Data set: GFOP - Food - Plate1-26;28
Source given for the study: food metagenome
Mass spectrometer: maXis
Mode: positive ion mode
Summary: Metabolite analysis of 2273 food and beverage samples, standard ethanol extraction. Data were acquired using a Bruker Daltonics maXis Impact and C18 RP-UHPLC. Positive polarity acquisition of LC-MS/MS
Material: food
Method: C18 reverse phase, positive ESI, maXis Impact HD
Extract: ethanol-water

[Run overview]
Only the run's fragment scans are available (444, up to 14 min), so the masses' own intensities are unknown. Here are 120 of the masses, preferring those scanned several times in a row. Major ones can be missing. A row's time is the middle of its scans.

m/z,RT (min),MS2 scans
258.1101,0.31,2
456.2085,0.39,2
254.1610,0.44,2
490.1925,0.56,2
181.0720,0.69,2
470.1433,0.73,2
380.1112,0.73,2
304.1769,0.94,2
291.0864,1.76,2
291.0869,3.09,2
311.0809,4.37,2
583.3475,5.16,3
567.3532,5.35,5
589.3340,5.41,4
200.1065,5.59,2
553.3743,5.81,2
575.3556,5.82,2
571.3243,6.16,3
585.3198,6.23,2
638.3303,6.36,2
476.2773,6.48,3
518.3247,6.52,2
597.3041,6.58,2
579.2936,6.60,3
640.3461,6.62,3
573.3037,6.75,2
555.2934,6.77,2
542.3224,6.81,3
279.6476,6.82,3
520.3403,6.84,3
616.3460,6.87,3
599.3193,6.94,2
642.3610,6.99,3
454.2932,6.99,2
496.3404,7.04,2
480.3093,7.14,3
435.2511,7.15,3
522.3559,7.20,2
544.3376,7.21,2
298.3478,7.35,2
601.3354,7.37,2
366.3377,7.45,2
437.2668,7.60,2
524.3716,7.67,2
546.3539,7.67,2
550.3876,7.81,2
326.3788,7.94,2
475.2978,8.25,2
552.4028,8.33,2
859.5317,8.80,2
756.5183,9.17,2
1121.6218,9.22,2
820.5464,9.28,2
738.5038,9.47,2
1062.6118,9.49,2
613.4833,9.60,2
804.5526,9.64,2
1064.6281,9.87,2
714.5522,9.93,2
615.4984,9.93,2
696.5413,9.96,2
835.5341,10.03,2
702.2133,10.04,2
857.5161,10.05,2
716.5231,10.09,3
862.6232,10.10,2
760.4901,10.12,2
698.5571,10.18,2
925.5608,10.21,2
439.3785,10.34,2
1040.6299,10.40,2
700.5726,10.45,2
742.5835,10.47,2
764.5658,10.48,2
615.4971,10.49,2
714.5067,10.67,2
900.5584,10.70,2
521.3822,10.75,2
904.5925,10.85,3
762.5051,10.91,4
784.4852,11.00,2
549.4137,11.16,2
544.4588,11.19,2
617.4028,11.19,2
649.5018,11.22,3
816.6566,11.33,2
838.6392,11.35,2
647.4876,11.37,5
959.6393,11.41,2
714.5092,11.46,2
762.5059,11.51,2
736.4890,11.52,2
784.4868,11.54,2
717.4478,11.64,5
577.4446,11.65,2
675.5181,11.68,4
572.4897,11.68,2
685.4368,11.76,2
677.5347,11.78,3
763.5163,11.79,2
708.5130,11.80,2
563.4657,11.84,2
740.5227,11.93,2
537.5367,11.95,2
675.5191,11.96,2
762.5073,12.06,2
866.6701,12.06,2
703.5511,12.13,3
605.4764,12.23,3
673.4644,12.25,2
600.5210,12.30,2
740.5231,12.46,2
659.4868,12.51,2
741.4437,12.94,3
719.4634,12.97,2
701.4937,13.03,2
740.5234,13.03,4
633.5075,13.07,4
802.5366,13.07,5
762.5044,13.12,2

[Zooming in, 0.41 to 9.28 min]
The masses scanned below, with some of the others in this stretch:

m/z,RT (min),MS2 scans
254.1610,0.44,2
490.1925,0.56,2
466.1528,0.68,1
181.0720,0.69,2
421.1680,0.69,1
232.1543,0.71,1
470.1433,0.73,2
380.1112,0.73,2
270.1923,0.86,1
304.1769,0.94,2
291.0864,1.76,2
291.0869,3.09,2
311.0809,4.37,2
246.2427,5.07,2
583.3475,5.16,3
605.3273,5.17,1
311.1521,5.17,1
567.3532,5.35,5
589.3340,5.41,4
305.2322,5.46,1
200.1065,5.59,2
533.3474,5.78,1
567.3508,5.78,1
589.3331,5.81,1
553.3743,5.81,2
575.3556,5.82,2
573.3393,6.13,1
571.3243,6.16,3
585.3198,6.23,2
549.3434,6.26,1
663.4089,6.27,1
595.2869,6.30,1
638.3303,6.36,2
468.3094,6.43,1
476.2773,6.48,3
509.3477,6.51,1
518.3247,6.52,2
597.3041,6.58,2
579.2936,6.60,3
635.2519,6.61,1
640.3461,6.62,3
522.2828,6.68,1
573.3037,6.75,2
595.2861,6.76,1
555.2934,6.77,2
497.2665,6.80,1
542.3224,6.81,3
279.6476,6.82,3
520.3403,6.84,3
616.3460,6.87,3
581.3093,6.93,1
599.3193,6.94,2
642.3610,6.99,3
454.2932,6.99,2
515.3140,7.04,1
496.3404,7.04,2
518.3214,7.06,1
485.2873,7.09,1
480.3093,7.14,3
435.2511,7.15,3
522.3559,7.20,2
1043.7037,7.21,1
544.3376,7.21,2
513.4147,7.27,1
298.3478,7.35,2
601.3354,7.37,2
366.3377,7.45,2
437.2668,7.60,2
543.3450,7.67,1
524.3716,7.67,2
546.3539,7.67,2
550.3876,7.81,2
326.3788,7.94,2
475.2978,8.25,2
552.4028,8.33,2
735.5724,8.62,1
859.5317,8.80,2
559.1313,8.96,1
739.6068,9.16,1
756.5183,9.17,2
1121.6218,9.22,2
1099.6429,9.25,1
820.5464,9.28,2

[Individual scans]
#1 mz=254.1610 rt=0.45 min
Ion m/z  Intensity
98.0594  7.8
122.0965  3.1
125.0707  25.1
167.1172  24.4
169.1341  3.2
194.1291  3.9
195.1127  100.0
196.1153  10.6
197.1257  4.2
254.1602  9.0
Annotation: Tentatively Verpacamide A, NC(N)=NCCCC1NC(=O)C2CCCN2C1=O or a related isomer (C11H19N5O2, [M+H]+).
Peak assignments: 254.1602 C11H20N5O2+ precursor; 195.1127 C10H15N2O2+; 167.1172 C9H15N2O+; 125.0707 C6H9N2O+; 98.0594 C5H8NO+

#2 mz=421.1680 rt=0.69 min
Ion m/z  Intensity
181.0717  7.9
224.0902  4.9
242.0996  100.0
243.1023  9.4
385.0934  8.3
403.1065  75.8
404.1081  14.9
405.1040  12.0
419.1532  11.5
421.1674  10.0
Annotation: Tentative composition C16H30NaO11+. This scan alone may not settle the call.

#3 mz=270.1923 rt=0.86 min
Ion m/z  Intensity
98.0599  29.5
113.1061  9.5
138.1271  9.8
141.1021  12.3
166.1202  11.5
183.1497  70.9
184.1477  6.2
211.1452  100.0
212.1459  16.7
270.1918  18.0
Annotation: Composition C12H24N5O2+; not identified further. This scan alone may not settle the call.

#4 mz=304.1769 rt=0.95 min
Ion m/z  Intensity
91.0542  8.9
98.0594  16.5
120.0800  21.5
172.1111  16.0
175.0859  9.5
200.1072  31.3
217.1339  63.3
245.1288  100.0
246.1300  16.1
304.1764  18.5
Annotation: Composition C15H22N5O2+; not identified further. Class: Carboxylic acids and derivatives.
Peak assignments: 304.1764 C15H22N5O2+ precursor; 217.1339 C13H17N2O+; 200.1072 C13H14NO+; 175.0859 C10H11N2O+; 172.1111 C12H14N+; 120.0800 C8H10N+; 98.0594 C5H8NO+; 91.0542 C7H7+

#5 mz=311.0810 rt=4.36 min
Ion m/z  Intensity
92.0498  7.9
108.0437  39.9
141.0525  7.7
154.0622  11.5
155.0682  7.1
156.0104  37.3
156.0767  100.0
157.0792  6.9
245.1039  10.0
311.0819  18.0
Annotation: [M+H]+ of C12H14N4O4S, probably Sulfadimethoxine, COc1cc(NS(=O)(=O)c2ccc(N)cc2)nc(OC)n1. Class: Benzene and substituted derivatives.
Structure candidates for C12H14N4O4S [M+H]+, most likely first: Sulfadimethoxine, COc1cc(NS(=O)(=O)c2ccc(N)cc2)nc(OC)n1 (79%); sulphamoprine, COc1cc(OC)nc(NS(=O)(=O)c2ccc(N)cc2)n1 (9%); Sulfadoxine, COc1ncnc(NS(=O)(=O)c2ccc(N)cc2)c1OC (5%); none of these (7%)
Peak assignments: 311.0819 C12H15N4O4S+ precursor; 156.0767 C6H10N3O2+ from *Nc1cc(OC)nc(OC)n1; 156.0104 C6H6NO2S+ from *S(=O)(=O)c1ccc(N)cc1; 154.0622 C8H10O3+•; 108.0437 C6H6NO+; 92.0498 C6H6N+ from *c1ccc(N)cc1

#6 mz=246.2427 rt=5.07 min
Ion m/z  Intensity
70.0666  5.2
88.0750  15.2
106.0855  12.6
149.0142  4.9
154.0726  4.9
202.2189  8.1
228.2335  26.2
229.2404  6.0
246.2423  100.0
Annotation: Composition C14H32NO2+; not identified further. This scan alone may not settle the call.

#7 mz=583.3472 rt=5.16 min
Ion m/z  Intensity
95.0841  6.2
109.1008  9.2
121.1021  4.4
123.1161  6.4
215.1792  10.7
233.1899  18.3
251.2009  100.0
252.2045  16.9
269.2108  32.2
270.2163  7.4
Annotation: Tentative composition C31H51O10+.
Peak assignments: 269.2108 C16H29O3+; 251.2009 C16H27O2+; 233.1899 C16H25O+; 215.1792 C16H23+; 123.1161 C9H15+; 109.1008 C8H13+

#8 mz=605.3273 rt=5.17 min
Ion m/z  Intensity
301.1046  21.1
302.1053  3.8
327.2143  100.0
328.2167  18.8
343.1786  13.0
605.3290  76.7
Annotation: Tentative composition C31H50NaO10+. This ion alone may not settle the call.
Peak assignments: 605.3290 C31H50NaO10+ precursor; 327.2143 C16H32NaO5+; 301.1046 C15H18NaO5+

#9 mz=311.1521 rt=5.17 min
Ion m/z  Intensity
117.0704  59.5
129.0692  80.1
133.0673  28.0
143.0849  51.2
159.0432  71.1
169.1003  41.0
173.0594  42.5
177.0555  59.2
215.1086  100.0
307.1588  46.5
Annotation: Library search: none. Formula: undetermined. Small ions: 169.1003 C13H13+, 143.0849 C11H11+, 129.0692 C10H9+.

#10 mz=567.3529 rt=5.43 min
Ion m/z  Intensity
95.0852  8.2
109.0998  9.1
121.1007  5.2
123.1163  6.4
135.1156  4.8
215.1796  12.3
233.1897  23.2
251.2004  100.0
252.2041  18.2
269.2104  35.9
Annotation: Tentative composition C31H51O9+.
Structure candidates for C31H50O9 [M+H]+, most likely first: CC1(CO)C2CC3(C(C=O)CCC13)C(OC(=O)CCCCCCCC(O)C(O)CCCCCCO)C=C2C(=O)O (18%); none of these (82%)
Peak assignments: 269.2104 C16H29O3+; 251.2004 C16H27O2+; 233.1897 C16H25O+; 215.1796 C16H23+; 135.1156 C10H15+; 123.1163 C9H15+; 121.1007 C9H13+; 95.0852 C7H11+

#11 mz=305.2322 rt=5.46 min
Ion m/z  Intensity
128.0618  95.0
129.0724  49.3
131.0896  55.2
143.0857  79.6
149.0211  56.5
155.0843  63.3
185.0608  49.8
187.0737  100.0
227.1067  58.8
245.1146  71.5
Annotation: Tentative composition C16H33O5+. This ion alone may not settle the call. Some main peaks are unassigned, so the spectrum may be mixed.

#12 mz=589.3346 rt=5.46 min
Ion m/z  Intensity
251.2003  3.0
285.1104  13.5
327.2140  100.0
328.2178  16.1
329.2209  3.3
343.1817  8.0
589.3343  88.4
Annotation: Tentatively CC1(CO)C2CC3(C(C=O)CCC13)C(OC(=O)CCCCCCCC(O)C(O)CCCCCCO)C=C2C(=O)O or a related isomer (C31H50O9, [M+Na]+).
Peak assignments: 589.3343 C31H50NaO9+ precursor; 327.2140 C16H32NaO5+; 285.1104 C17H17O4+

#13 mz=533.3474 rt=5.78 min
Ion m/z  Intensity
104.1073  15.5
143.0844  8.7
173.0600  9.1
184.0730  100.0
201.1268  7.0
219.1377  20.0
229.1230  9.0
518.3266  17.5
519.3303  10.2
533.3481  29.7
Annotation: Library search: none. Formula: undetermined. Small ions: 104.1073 C5H14NO+. Commonly read as 104.1073 (choline), though other structures fit.

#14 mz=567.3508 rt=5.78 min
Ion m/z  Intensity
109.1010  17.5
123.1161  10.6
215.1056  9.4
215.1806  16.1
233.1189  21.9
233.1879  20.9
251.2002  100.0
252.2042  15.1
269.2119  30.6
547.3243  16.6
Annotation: Tentative composition C31H51O9+. This ion alone may not settle the call.
Peak assignments: 251.2002 C16H27O2+; 215.1056 C14H15O2+; 123.1161 C9H15+; 109.1010 C8H13+

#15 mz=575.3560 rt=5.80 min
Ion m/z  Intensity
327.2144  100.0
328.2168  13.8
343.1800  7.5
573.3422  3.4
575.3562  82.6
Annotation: Likely formula C31H52O8 ([M+Na]+, ion C31H52NaO8+). This ion alone may not settle the call.
Peak assignments: 575.3562 C31H52NaO8+ precursor; 327.2144 C16H32NaO5+

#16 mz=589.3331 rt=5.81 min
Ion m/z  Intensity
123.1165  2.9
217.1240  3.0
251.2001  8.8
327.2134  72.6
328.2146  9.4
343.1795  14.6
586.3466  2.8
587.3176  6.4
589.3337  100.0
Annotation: Tentatively CC1(CO)C2CC3(C(C=O)CCC13)C(OC(=O)CCCCCCCC(O)C(O)CCCCCCO)C=C2C(=O)O or a related isomer (C31H50O9, [M+Na]+).
Peak assignments: 589.3337 C31H50NaO9+ precursor; 327.2134 C16H32NaO5+; 251.2001 C16H27O2+; 123.1165 C9H15+

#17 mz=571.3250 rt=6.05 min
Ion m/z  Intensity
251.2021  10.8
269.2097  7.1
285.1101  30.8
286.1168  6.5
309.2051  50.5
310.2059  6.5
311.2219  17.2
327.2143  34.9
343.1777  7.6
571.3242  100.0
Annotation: Tentative composition C31H48NaO8+. This ion alone may not settle the call.
Peak assignments: 571.3242 C31H48NaO8+ precursor; 327.2143 C16H32NaO5+; 311.2219 C18H31O4+; 309.2051 C18H29O4+; 286.1168 C15H19NaO4+•; 285.1101 C15H18NaO4+; 269.2097 C16H29O3+

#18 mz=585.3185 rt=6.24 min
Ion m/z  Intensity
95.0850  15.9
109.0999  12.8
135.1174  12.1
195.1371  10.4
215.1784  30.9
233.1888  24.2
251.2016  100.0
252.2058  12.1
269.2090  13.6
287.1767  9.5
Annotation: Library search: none. Formula: undetermined. Small ions: 95.0850 C7H11+.

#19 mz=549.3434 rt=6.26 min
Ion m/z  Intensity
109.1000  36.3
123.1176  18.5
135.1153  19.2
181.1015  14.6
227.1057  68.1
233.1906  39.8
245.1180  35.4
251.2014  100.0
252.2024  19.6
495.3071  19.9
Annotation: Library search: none. Formula: undetermined.

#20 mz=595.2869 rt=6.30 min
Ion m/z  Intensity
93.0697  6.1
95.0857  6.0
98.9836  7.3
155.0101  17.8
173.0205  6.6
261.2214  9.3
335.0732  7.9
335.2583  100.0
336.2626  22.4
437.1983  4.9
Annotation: Probably LPI 18:3, C27H47O12P, as [M+H]+.
Peak assignments: 335.2583 C21H35O3+; 335.0732 C9H20O11P+; 261.2214 C18H29O+; 173.0205 C3H10O6P+; 155.0101 C3H8O5P+; 98.9836 H4O4P+; 95.0857 C7H11+; 93.0697 C7H9+

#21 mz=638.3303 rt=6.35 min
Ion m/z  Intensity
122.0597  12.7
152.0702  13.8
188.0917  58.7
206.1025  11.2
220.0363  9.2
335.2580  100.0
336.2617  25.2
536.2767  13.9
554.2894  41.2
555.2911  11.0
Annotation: Tentatively Hexosyl LPE 18:3, CCC=CCC=CCC=CCCCCCCCC(=O)OC(CO)COP(=O)(O)OCCNC1OC(CO)C(O)C(O)C1O or a related isomer (C29H52NO12P, [M+H]+).
Structure candidates for C29H52NO12P [M+H]+, most likely first: Hexosyl LPE 18:3, CCC=CCC=CCC=CCCCCCCCC(=O)OC(CO)COP(=O)(O)OCCNC1OC(CO)C(O)C(O)C1O (19%); CCC=CCC=CCC=CCCCCCCCC(=O)OCC(O)COP(=O)(O)OCCNCC1(O)OCC(O)C(O)C1O (in silico) (7%); CCC=CCC=CCC=CCCCCCCCC(=O)OC(CO)COP(=O)(O)OCCNCC1(O)OCC(O)C(O)C1O (in silico) (4%); none of these (70%)
Peak assignments: 536.2767 C28H43NO7P+; 335.2580 C21H35O3+; 220.0363 C7H11NO5P+; 206.1025 C8H16NO5+; 188.0917 C8H14NO4+; 152.0702 C8H10NO2+; 122.0597 C7H8NO+

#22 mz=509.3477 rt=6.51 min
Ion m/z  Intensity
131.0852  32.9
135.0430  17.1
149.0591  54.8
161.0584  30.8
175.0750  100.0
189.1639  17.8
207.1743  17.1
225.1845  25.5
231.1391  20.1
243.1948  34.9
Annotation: Tentative composition C29H49O7+.
Peak assignments: 243.1948 C14H27O3+; 225.1845 C14H25O2+; 207.1743 C14H23O+; 189.1639 C14H21+; 175.0750 C11H11O2+; 161.0584 C10H9O2+; 149.0591 C9H9O2+; 135.0430 C8H7O2+; 131.0852 C10H11+

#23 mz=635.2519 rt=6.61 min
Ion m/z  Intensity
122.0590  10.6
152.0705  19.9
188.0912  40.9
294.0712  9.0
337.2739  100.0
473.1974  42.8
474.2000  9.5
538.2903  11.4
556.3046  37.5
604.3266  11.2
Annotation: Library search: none. Formula: undetermined. Losses from the precursor: C6H10O5 to 473.1974. Small ions: 152.0705 C8H10NO2+.

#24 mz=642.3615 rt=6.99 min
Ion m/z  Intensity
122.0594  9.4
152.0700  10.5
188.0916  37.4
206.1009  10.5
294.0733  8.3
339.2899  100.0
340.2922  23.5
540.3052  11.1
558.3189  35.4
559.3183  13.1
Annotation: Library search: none. Formula: undetermined. Small ions: 152.0700 C8H10NO2+, 122.0594 C7H8NO+.

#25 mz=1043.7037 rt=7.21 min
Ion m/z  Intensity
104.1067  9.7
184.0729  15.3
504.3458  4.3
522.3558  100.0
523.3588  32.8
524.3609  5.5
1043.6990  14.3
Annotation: Composition C52H105N2O14P2+; not identified further. Some main peaks are unassigned, so the spectrum may be mixed.

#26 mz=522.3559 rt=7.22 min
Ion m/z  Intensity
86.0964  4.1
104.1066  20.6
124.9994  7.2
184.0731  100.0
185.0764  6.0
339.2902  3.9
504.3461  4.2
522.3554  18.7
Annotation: Level 3: LPC 18:1 | C26H52NO7P | [M+H]+.
Peak assignments: 522.3554 C26H53NO7P+ precursor; 184.0731 C5H15NO4P+; 124.9994 C2H6O4P+; 104.1066 C5H14NO+; 86.0964 C5H12N+

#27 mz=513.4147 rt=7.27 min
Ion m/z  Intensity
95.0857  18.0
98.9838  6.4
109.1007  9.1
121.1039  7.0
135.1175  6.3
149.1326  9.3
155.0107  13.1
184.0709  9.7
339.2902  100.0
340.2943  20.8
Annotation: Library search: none. Formula: undetermined. Small ions: 149.1326 C11H17+, 109.1007 C8H13+, 95.0857 C7H11+.

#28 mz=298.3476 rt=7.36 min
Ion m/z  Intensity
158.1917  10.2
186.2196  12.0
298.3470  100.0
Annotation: Composition C20H44N+; not identified further. This scan alone may not settle the call.

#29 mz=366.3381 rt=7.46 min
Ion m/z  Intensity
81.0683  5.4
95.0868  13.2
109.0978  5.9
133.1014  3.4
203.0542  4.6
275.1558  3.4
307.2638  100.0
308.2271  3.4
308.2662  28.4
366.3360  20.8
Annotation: Tentative composition C23H44NO2+. This scan alone may not settle the call.

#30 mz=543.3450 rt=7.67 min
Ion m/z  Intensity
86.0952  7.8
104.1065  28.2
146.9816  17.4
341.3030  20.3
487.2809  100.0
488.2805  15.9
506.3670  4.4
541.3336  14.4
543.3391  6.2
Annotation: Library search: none. Formula: undetermined. Losses from the precursor: C4H8 to 487.2809. Small ions: 104.1065 C5H14NO+. Commonly read as 104.1065 (choline), though other structures fit.

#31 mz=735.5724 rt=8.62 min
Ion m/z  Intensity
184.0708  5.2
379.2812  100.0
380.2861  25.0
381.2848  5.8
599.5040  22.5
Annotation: Tentative composition C42H80NaO8+. This scan alone may not settle the call.
Peak assignments: 599.5040 C39H67O4+; 379.2812 C21H40NaO4+

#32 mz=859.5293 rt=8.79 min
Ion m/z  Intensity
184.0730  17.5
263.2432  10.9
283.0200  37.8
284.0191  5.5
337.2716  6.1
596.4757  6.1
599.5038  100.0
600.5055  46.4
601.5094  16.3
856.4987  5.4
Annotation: Tentatively the lipid PI 36:4 (C45H79O13P, [M+H]+).
Peak assignments: 599.5038 C39H67O4+; 337.2716 C21H37O3+; 283.0200 C8H12O9P+

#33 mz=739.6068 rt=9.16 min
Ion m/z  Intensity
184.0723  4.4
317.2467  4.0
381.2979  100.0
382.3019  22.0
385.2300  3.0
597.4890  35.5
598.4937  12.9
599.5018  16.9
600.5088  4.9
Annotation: Tentative composition C42H84NaO8+. This scan alone may not settle the call.

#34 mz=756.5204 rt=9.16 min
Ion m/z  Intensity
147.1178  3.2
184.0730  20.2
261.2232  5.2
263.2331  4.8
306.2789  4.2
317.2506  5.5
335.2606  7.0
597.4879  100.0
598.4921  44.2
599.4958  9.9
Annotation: Tentatively the lipid PE 36:4;O (C41H74NO9P, [M+H]+).
Peak assignments: 597.4879 C39H65O4+; 306.2789 C20H36NO+; 184.0730 C5H15NO4P+

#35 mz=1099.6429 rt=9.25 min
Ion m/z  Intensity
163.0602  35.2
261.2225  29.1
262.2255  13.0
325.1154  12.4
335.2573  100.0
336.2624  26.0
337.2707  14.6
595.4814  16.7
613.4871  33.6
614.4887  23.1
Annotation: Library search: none. Formula: undetermined.

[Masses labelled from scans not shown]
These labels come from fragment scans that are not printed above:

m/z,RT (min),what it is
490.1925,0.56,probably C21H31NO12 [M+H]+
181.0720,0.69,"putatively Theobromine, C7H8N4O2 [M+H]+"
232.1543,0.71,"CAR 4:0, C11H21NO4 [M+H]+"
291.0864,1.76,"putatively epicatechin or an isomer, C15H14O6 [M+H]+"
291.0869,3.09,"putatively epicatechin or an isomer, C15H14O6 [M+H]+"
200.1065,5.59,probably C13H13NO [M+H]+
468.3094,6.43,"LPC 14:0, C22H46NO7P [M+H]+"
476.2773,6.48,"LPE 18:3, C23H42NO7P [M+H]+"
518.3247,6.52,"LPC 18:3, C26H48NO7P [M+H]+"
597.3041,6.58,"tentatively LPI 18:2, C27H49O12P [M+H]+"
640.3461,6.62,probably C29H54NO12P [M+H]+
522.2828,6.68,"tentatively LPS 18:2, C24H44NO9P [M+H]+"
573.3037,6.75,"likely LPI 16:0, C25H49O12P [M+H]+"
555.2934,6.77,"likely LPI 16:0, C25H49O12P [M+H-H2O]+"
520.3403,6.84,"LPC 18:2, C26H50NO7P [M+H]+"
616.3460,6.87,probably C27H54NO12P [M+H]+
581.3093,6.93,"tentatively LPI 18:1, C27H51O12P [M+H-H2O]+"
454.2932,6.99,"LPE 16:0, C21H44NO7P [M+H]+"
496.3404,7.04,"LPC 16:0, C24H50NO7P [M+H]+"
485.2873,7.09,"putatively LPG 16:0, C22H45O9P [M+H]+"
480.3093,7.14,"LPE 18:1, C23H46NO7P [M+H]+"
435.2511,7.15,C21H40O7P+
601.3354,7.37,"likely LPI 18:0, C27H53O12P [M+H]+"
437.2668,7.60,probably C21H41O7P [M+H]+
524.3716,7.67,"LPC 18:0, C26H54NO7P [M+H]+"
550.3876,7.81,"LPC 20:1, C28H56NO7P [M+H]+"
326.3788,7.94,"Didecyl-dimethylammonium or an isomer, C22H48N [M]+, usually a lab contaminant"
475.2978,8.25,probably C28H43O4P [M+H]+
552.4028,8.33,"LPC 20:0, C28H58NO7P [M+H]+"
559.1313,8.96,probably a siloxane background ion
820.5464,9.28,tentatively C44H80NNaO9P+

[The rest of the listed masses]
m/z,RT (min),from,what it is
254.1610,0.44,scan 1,"tentatively Verpacamide A or an isomer, C11H19N5O2 [M+H]+"
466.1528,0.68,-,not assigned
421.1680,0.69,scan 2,tentatively C16H30NaO11+
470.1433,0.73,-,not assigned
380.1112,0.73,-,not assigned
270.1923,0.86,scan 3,probably C12H24N5O2+
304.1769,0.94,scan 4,C15H22N5O2+
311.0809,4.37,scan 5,"likely Sulfadimethoxine, C12H14N4O4S [M+H]+, often an added standard"
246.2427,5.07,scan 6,probably C14H32NO2+
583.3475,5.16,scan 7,tentatively C31H51O10+
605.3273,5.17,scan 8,tentatively C31H50NaO10+
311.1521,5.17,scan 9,not assigned
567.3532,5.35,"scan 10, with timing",probably [M+H]+ of the molecule that gives 589.3340 (C31H50O9)
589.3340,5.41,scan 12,"tentatively CC1(CO)C2CC3(C(C=O)CCC13)C(OC(=O)CCCCCCCC(O)C(O)CCCCCCO)C=C2C(=O)O or an isomer, C31H50O9 [M+Na]+"
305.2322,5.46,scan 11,tentatively C16H33O5+ (the spectrum may be mixed)
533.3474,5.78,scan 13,not assigned
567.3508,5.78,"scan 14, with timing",probably [M+H]+ of the molecule that gives 589.3331 (C31H50O9)
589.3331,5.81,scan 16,"tentatively CC1(CO)C2CC3(C(C=O)CCC13)C(OC(=O)CCCCCCCC(O)C(O)CCCCCCO)C=C2C(=O)O or an isomer, C31H50O9 [M+Na]+"
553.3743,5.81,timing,probably [M+H]+ of the molecule that gives 575.3556 (C31H52O8)
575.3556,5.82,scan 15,probably C31H52O8 [M+Na]+
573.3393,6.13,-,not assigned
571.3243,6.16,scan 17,tentatively C31H48NaO8+
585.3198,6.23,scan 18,not assigned
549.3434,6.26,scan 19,not assigned
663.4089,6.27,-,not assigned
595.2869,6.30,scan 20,"likely LPI 18:3, C27H47O12P [M+H]+"
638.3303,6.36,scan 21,"tentatively Hexosyl LPE 18:3 or an isomer, C29H52NO12P [M+H]+"
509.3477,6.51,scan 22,tentatively C29H49O7+
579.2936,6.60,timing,probably [M+H-H2O]+ of the molecule that gives 597.3041 (tentatively LPI 18:2)
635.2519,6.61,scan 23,not assigned
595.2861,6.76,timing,probably [M+Na]+ of the molecule that gives 573.3037 (likely LPI 16:0)
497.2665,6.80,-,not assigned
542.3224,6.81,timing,probably [M+Na]+ of the molecule that gives 520.3403 (LPC 18:2)
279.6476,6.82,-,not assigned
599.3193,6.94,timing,probably [M+H]+ of the molecule that gives 581.3093 (tentatively LPI 18:1)
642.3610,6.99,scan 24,not assigned
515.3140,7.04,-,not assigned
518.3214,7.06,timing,probably [M+Na]+ of the molecule that gives 496.3404 (LPC 16:0)
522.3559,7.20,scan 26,"LPC 18:1, C26H52NO7P [M+H]+"
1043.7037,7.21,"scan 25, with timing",probably [2M+H]+ of the molecule that gives 522.3559 (LPC 18:1)
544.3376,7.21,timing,probably [M+Na]+ of the molecule that gives 522.3559 (LPC 18:1)
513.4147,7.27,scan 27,not assigned
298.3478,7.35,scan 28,probably C20H44N+
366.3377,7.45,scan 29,tentatively C23H44NO2+
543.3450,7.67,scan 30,not assigned
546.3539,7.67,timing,probably [M+Na]+ of the molecule that gives 524.3716 (LPC 18:0)
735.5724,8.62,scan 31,tentatively C42H80NaO8+
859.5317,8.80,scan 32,"tentatively PI 36:4, C45H79O13P [M+H]+"
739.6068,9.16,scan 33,tentatively C42H84NaO8+
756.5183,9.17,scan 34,"tentatively PE 36:4;O, C41H74NO9P [M+H]+"
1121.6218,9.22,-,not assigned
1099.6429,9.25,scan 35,not assigned

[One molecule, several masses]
- At 5.41 min, 2 masses probably come from one molecule, tentatively CC1(CO)C2CC3(C(C=O)CCC13)C(OC(=O)CCCCCCCC(O)C(O)CCCCCCO)C=C2C(=O)O or an isomer (C31H50O9): 589.3340 [M+Na]+ and 567.3532 [M+H]+.
- At 5.81 min, 2 masses probably come from one molecule, tentatively CC1(CO)C2CC3(C(C=O)CCC13)C(OC(=O)CCCCCCCC(O)C(O)CCCCCCO)C=C2C(=O)O or an isomer (C31H50O9): 589.3331 [M+Na]+ and 567.3508 [M+H]+.
- At 5.82 min, 2 masses probably come from one molecule, C31H52O8: 575.3556 [M+Na]+ and 553.3743 [M+H]+.
- At 6.58 min, 2 masses probably come from one molecule, tentatively LPI 18:2 (C27H49O12P): 597.3041 [M+H]+ and 579.2936 [M+H-H2O]+.
- At 6.75 min, 2 masses probably come from one molecule, likely LPI 16:0 (C25H49O12P): 573.3037 [M+H]+ and 595.2861 [M+Na]+.
- At 6.84 min, 2 masses probably come from one molecule, LPC 18:2 (C26H50NO7P): 520.3403 [M+H]+ and 542.3224 [M+Na]+.
- At 6.93 min, 2 masses probably come from one molecule, tentatively LPI 18:1 (C27H51O12P): 581.3093 [M+H-H2O]+ and 599.3193 [M+H]+.
- At 7.04 min, 2 masses probably come from one molecule, LPC 16:0 (C24H50NO7P): 496.3404 [M+H]+ and 518.3214 [M+Na]+.
- At 7.20 min, 3 masses probably come from one molecule, LPC 18:1 (C26H52NO7P): 522.3559 [M+H]+, 544.3376 [M+Na]+ and 1043.7037 [2M+H]+.
- At 7.67 min, 2 masses probably come from one molecule, LPC 18:0 (C26H54NO7P): 524.3716 [M+H]+ and 546.3539 [M+Na]+.